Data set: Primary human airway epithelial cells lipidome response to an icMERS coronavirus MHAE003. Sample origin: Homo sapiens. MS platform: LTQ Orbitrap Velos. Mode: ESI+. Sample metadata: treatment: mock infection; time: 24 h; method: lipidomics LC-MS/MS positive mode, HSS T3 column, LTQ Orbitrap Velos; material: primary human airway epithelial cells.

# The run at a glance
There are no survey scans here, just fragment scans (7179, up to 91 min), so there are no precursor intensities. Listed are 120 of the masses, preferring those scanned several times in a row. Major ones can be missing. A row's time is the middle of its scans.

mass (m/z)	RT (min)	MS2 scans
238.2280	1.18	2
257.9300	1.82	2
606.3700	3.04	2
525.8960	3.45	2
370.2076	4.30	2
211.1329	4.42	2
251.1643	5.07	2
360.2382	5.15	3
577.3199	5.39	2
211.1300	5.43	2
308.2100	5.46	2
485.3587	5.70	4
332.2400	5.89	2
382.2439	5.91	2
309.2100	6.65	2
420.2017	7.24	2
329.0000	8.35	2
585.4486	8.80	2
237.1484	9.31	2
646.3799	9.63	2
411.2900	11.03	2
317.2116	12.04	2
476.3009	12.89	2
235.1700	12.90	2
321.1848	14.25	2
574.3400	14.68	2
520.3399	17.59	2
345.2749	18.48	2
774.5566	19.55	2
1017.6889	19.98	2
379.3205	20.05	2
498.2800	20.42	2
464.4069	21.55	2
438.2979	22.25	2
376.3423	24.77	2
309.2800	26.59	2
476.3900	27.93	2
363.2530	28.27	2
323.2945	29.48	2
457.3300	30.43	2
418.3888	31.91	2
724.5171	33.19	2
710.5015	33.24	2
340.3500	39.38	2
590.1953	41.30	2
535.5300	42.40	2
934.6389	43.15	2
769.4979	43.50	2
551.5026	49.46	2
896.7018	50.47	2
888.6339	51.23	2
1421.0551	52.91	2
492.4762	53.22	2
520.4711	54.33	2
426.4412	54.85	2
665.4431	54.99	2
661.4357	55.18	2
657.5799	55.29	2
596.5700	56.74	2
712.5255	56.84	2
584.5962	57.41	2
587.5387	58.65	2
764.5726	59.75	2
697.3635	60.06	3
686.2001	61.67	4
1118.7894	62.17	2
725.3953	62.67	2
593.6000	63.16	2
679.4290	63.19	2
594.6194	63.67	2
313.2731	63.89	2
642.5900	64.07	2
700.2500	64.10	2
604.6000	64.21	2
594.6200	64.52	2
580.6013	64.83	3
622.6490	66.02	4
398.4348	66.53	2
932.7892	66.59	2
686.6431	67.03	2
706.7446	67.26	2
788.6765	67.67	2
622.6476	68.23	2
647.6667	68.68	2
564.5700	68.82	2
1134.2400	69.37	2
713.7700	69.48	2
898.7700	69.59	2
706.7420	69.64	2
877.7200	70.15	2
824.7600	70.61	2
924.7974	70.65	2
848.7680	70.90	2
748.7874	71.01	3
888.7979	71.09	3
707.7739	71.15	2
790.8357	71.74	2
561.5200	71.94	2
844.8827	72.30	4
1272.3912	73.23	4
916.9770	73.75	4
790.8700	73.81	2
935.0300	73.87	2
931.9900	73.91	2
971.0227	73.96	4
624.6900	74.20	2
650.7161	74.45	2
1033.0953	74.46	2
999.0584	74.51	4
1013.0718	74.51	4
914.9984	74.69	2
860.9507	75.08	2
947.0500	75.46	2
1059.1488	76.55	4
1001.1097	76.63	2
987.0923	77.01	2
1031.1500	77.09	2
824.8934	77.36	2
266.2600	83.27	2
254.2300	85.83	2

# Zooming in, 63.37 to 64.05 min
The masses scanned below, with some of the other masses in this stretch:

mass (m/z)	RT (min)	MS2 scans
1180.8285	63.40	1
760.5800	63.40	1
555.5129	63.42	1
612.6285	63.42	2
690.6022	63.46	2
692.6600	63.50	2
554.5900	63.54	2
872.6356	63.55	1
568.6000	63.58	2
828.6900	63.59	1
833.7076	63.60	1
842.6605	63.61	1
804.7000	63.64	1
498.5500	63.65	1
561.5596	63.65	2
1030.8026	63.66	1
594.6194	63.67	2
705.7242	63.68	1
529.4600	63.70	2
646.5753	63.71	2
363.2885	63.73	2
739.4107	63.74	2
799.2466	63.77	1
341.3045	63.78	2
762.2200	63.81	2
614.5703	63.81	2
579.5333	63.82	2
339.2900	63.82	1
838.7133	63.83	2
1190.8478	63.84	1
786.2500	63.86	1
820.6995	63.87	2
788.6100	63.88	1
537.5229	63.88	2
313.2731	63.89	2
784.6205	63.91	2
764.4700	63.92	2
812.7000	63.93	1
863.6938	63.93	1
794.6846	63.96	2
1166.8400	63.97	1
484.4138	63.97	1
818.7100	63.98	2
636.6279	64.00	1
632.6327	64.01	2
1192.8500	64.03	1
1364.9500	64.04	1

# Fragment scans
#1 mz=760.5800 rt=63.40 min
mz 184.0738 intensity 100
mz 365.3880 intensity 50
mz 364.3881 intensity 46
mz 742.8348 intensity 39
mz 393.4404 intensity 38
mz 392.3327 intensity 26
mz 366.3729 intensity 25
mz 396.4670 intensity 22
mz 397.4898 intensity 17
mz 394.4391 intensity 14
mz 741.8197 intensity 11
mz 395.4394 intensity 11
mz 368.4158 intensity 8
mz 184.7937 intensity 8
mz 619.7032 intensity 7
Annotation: [M+H]+ of PC 34:1, C42H82NO8P (rule-based lipid annotation).
Peaks: m/z 184.0738 C5H15NO4P+; m/z 366.3729 C24H48NO+; m/z 392.3327 C28H42N+; m/z 394.4391 C27H56N+

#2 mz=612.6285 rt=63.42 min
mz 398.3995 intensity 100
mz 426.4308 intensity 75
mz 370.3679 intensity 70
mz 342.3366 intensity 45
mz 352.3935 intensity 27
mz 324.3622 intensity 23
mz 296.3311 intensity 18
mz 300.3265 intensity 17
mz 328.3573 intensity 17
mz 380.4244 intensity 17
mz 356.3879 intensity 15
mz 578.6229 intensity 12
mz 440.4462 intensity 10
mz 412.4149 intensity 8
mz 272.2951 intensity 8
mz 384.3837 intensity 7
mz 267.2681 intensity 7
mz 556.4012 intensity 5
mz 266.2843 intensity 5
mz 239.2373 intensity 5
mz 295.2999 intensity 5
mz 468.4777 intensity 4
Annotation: Ion formula probably C39H82NO3+.
Peaks: m/z 239.2373 C16H31O+; m/z 266.2843 C18H36N+; m/z 267.2681 C18H35O+; m/z 272.2951 C17H38NO+; m/z 295.2999 C20H39O+; m/z 296.3311 C20H42N+; m/z 300.3265 C19H42NO+; m/z 324.3622 C22H46N+; m/z 328.3573 C21H46NO+; m/z 342.3366 C21H44NO2+; m/z 352.3935 C24H50N+; m/z 356.3879 C23H50NO+; m/z 370.3679 C23H48NO2+; m/z 380.4244 C26H54N+; m/z 384.3837 C24H50NO2+; m/z 398.3995 C25H52NO2+; m/z 412.4149 C26H54NO2+; m/z 426.4308 C27H56NO2+; m/z 440.4462 C28H58NO2+; m/z 468.4777 C30H62NO2+

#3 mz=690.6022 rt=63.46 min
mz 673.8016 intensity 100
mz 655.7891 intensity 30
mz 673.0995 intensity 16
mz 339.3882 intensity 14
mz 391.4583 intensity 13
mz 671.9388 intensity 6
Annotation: Ion formula C43H80NO5+; adduct and structure open. A better scan would help confirm this. Much of the strong signal is not assigned to this ion.

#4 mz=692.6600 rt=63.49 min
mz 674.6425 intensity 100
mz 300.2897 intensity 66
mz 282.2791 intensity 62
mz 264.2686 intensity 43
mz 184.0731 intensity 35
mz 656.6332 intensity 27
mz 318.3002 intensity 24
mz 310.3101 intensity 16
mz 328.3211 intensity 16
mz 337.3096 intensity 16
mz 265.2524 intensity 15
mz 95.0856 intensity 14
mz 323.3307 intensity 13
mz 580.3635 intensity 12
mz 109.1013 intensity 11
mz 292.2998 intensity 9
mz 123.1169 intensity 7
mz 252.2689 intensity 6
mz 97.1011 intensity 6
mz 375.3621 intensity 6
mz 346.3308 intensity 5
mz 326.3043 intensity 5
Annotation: Likely inorganic or metal-containing ion. A better scan would help confirm this.

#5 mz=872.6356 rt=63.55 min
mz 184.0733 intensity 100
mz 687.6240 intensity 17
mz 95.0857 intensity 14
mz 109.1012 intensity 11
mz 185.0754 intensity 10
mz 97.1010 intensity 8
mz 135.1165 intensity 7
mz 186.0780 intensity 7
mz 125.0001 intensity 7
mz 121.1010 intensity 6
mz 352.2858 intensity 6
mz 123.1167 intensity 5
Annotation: C48H91NO10P+; most likely C48H90NO10P as [M+H]+. No structure assigned. Likely class: Glycerophospholipids.
Peaks: m/z 95.0857 C7H11+; m/z 97.1010 C7H13+; m/z 109.1012 C8H13+; m/z 121.1010 C9H13+; m/z 123.1167 C9H15+; m/z 125.0001 C2H6O4P+; m/z 135.1165 C10H15+; m/z 184.0733 C5H15NO4P+; m/z 352.2858 C21H38NO3+

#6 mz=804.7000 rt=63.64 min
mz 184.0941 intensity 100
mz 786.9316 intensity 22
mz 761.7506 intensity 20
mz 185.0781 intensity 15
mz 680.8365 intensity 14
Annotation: Ion formula probably C46H96N2O6P+. The selected precursor is its M+1 isotope peak.

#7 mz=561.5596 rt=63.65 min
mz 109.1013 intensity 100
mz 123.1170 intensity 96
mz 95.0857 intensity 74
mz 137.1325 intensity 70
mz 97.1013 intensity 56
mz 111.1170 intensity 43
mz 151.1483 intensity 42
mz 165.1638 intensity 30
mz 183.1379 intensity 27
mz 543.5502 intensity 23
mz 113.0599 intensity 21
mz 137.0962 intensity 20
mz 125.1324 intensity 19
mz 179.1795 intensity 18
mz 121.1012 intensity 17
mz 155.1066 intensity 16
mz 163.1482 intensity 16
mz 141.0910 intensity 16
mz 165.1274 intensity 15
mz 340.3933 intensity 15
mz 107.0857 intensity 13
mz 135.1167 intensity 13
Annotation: Ion formula probably C38H73O2+.
Peaks: m/z 95.0857 C7H11+; m/z 97.1013 C7H13+; m/z 107.0857 C8H11+; m/z 109.1013 C8H13+; m/z 111.1170 C8H15+; m/z 113.0599 C6H9O2+; m/z 121.1012 C9H13+; m/z 123.1170 C9H15+; m/z 125.1324 C9H17+; m/z 135.1167 C10H15+; m/z 137.0962 C9H13O+; m/z 137.1325 C10H17+; m/z 141.0910 C8H13O2+; m/z 151.1483 C11H19+; m/z 155.1066 C9H15O2+; m/z 163.1482 C12H19+; m/z 165.1274 C11H17O+; m/z 165.1638 C12H21+; m/z 179.1795 C13H23+; m/z 183.1379 C11H19O2+; m/z 543.5502 C38H71O+ (loss of H2O)

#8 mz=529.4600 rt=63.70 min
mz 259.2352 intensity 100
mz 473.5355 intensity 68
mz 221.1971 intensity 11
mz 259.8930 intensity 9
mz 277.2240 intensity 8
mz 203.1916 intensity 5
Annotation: Ion formula C35H61O3+; adduct and structure open. A better scan would help confirm this. Much of the strong signal is not assigned to this ion.

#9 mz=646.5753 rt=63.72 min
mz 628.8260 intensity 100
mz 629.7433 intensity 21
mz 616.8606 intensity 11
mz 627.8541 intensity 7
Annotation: Likely inorganic or metal-containing ion.

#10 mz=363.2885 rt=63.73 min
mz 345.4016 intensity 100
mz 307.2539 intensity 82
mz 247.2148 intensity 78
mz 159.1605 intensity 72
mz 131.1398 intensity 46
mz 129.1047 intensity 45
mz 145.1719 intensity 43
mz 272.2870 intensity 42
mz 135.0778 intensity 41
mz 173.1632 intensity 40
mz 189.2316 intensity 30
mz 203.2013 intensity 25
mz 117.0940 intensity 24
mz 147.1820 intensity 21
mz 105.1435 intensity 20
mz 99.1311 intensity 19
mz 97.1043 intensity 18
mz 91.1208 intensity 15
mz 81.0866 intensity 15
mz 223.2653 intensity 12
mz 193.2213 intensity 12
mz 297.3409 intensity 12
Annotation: Ion formula C23H39O3+; adduct and structure open. A better scan would help confirm this. Much of the strong signal is not assigned to this ion.

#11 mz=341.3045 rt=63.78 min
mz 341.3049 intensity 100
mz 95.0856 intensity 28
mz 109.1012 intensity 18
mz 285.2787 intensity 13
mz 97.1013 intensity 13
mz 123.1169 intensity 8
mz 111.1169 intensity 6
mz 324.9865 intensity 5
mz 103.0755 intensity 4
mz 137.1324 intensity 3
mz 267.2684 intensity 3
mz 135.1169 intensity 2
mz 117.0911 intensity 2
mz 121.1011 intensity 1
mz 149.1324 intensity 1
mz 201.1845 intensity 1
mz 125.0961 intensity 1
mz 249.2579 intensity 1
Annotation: Probably MG 18:0, C21H42O4, as [M+H-H2O]+.
Peaks: m/z 95.0856 C7H11+; m/z 97.1013 C7H13+; m/z 103.0755 C5H11O2+; m/z 109.1012 C8H13+; m/z 111.1169 C8H15+; m/z 117.0911 C6H13O2+; m/z 121.1011 C9H13+; m/z 123.1169 C9H15+; m/z 125.0961 C8H13O+; m/z 135.1169 C10H15+; m/z 137.1324 C10H17+; m/z 149.1324 C11H17+; m/z 201.1845 C12H25O2+; m/z 249.2579 C18H33+ (loss of C3H8O3); m/z 267.2684 C18H35O+ (loss of C3H6O2); m/z 285.2787 C18H37O2+ (loss of C3H4O); m/z 341.3049 precursor

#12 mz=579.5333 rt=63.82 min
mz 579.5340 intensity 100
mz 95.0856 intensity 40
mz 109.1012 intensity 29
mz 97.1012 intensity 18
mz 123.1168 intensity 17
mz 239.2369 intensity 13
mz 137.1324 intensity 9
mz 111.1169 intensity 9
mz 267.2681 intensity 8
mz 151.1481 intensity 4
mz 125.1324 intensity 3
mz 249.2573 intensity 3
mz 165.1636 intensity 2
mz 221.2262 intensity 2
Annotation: Ion formula probably C37H71O4+.
Peaks: m/z 95.0856 C7H11+; m/z 97.1012 C7H13+; m/z 109.1012 C8H13+; m/z 111.1169 C8H15+; m/z 123.1168 C9H15+; m/z 125.1324 C9H17+; m/z 137.1324 C10H17+; m/z 151.1481 C11H19+; m/z 165.1636 C12H21+; m/z 221.2262 C16H29+; m/z 239.2369 C16H31O+; m/z 249.2573 C18H33+; m/z 267.2681 C18H35O+; m/z 579.5340 precursor

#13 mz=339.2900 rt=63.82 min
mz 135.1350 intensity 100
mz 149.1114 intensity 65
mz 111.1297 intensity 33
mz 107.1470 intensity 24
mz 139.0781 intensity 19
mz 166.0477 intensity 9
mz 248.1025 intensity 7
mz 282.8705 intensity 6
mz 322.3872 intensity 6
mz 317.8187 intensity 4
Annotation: Ion formula C21H39O3+; adduct and structure open. A better scan would help confirm this. Much of the strong signal is not assigned to this ion.

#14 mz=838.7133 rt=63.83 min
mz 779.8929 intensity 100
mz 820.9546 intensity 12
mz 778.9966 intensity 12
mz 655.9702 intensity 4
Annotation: Ion formula probably C50H96NO8+. Another ion of the same compound would help confirm this. Much of the strong signal is not assigned to this ion.

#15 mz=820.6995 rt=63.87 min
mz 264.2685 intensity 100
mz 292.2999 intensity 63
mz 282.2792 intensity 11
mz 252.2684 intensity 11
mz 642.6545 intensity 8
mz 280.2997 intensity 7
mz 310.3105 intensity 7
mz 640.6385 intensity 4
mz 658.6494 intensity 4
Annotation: C50H94NO7+; most likely C50H95NO8 as [M+H-H2O]+. No structure assigned. Likely class: Sphingolipids.
Peaks: m/z 252.2684 C17H34N+; m/z 264.2685 C18H34N+; m/z 280.2997 C19H38N+; m/z 282.2792 C18H36NO+; m/z 292.2999 C20H38N+; m/z 310.3105 C20H40NO+; m/z 640.6385 C44H82NO+; m/z 642.6545 C44H84NO+; m/z 658.6494 C44H84NO2+

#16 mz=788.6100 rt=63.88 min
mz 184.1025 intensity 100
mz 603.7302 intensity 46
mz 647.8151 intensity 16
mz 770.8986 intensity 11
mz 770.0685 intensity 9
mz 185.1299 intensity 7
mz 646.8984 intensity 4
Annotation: Ion formula probably C44H87NO8P+. A better scan would help confirm this.

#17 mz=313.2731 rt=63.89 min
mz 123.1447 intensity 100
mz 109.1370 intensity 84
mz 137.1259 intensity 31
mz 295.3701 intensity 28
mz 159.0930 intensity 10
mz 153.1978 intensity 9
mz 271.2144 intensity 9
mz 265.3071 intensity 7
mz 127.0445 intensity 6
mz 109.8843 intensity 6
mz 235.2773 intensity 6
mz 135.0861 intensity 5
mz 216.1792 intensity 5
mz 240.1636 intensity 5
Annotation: Ion formula C19H37O3+; adduct and structure open. A better scan would help confirm this.

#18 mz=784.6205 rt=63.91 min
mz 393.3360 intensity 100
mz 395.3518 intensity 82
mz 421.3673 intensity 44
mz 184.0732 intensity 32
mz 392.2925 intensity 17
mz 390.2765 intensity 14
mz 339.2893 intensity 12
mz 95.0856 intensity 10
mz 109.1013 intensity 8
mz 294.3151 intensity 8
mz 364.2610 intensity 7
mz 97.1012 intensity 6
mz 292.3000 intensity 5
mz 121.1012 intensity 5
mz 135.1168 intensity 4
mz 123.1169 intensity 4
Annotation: Ion formula C45H87NO7P+; adduct and structure open. Likely class: Glycerophospholipids.
Peaks: m/z 95.0856 C7H11+; m/z 97.1012 C7H13+; m/z 109.1013 C8H13+; m/z 121.1012 C9H13+; m/z 123.1169 C9H15+; m/z 135.1168 C10H15+; m/z 184.0732 C5H15NO4P+; m/z 292.3000 C20H38N+; m/z 294.3151 C20H40N+; m/z 339.2893 C21H39O3+; m/z 393.3360 C25H45O3+; m/z 395.3518 C25H47O3+; m/z 421.3673 C27H49O3+

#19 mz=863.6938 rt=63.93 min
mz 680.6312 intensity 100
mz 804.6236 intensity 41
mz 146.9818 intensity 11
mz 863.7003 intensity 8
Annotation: C49H97N2NaO6P+; most likely C49H97N2O6P as [M+Na]+. No structure assigned. Likely class: Sphingolipids.
Peaks: m/z 146.9818 C2H5NaO4P+; m/z 804.6236 C46H88NNaO6P+ (loss of C3H9N); m/z 863.7003 precursor

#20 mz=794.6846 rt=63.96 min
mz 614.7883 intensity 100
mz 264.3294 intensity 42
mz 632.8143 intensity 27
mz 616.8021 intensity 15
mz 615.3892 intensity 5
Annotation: Ion formula C48H92NO7+; adduct and structure open. A better scan would help confirm this. Much of the strong signal is not assigned to this ion.

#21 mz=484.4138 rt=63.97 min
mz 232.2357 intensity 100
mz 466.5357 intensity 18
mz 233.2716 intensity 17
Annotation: Ion formula probably C32H54NO2+. A better scan would help confirm this.

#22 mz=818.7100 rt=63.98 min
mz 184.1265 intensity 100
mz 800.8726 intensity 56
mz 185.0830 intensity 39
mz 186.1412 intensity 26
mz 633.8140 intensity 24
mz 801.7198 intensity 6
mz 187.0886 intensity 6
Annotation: Ion formula probably C46H97N3O6P+. A better scan would help confirm this.

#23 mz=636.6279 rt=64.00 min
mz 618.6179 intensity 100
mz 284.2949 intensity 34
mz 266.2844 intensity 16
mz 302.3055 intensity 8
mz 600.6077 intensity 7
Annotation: Tentatively the lipid Cer 41:1;O2 (C41H81NO3, [M+H]+).
Peaks: m/z 266.2844 C18H36N+; m/z 284.2949 C18H38NO+; m/z 302.3055 C18H40NO2+; m/z 600.6077 C41H78NO+ (loss of 2 H2O); m/z 618.6179 C41H80NO2+ (loss of H2O)

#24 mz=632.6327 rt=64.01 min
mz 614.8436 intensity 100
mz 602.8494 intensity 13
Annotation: Ion formula C42H82NO2+; adduct and structure open. A better scan would help confirm this. Much of the strong signal is not assigned to this ion.

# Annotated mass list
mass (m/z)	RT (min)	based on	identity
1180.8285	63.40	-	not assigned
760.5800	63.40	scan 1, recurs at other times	PC 34:1, C42H82NO8P [M+H]+ (perhaps background, or a peak's tail)
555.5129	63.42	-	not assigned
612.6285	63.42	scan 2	tentatively C39H82NO3+
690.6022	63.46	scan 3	probably C43H80NO5+ (the spectrum may be mixed)
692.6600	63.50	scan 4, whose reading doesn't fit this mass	not assigned
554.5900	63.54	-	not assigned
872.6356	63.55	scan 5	probably C48H90NO10P [M+H]+
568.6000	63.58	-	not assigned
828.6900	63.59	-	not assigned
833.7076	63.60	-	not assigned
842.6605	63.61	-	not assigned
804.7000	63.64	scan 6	perhaps an isotope peak of C46H96N2O6P+
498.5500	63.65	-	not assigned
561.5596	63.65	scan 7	tentatively C38H73O2+
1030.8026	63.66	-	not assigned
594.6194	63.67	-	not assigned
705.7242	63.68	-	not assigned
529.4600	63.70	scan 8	probably C35H61O3+ (the spectrum may be mixed)
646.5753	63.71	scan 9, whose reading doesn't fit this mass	not assigned
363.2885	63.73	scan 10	probably C23H39O3+ (the spectrum may be mixed)
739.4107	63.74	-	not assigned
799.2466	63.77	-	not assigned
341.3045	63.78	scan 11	likely MG 18:0, C21H42O4 [M+H-H2O]+
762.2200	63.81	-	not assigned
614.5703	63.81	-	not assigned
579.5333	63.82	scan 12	tentatively C37H71O4+
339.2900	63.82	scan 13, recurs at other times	probably C21H39O3+ (the spectrum may be mixed) (perhaps background, or a peak's tail)
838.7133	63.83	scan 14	tentatively C50H96NO8+ (the spectrum may be mixed)
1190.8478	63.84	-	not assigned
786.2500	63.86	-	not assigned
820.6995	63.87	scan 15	probably C50H95NO8 [M+H-H2O]+
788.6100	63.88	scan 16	tentatively C44H87NO8P+
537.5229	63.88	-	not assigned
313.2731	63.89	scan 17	probably C19H37O3+
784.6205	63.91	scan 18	C45H87NO7P+
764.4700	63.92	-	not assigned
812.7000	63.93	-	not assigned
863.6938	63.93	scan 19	probably C49H97N2O6P [M+Na]+
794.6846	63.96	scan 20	probably C48H92NO7+ (the spectrum may be mixed)
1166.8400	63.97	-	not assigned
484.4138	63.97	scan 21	tentatively C32H54NO2+
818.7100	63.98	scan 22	tentatively C46H97N3O6P+
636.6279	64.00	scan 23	tentatively Cer 41:1;O2, C41H81NO3 [M+H]+
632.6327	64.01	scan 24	probably C42H82NO2+ (the spectrum may be mixed)
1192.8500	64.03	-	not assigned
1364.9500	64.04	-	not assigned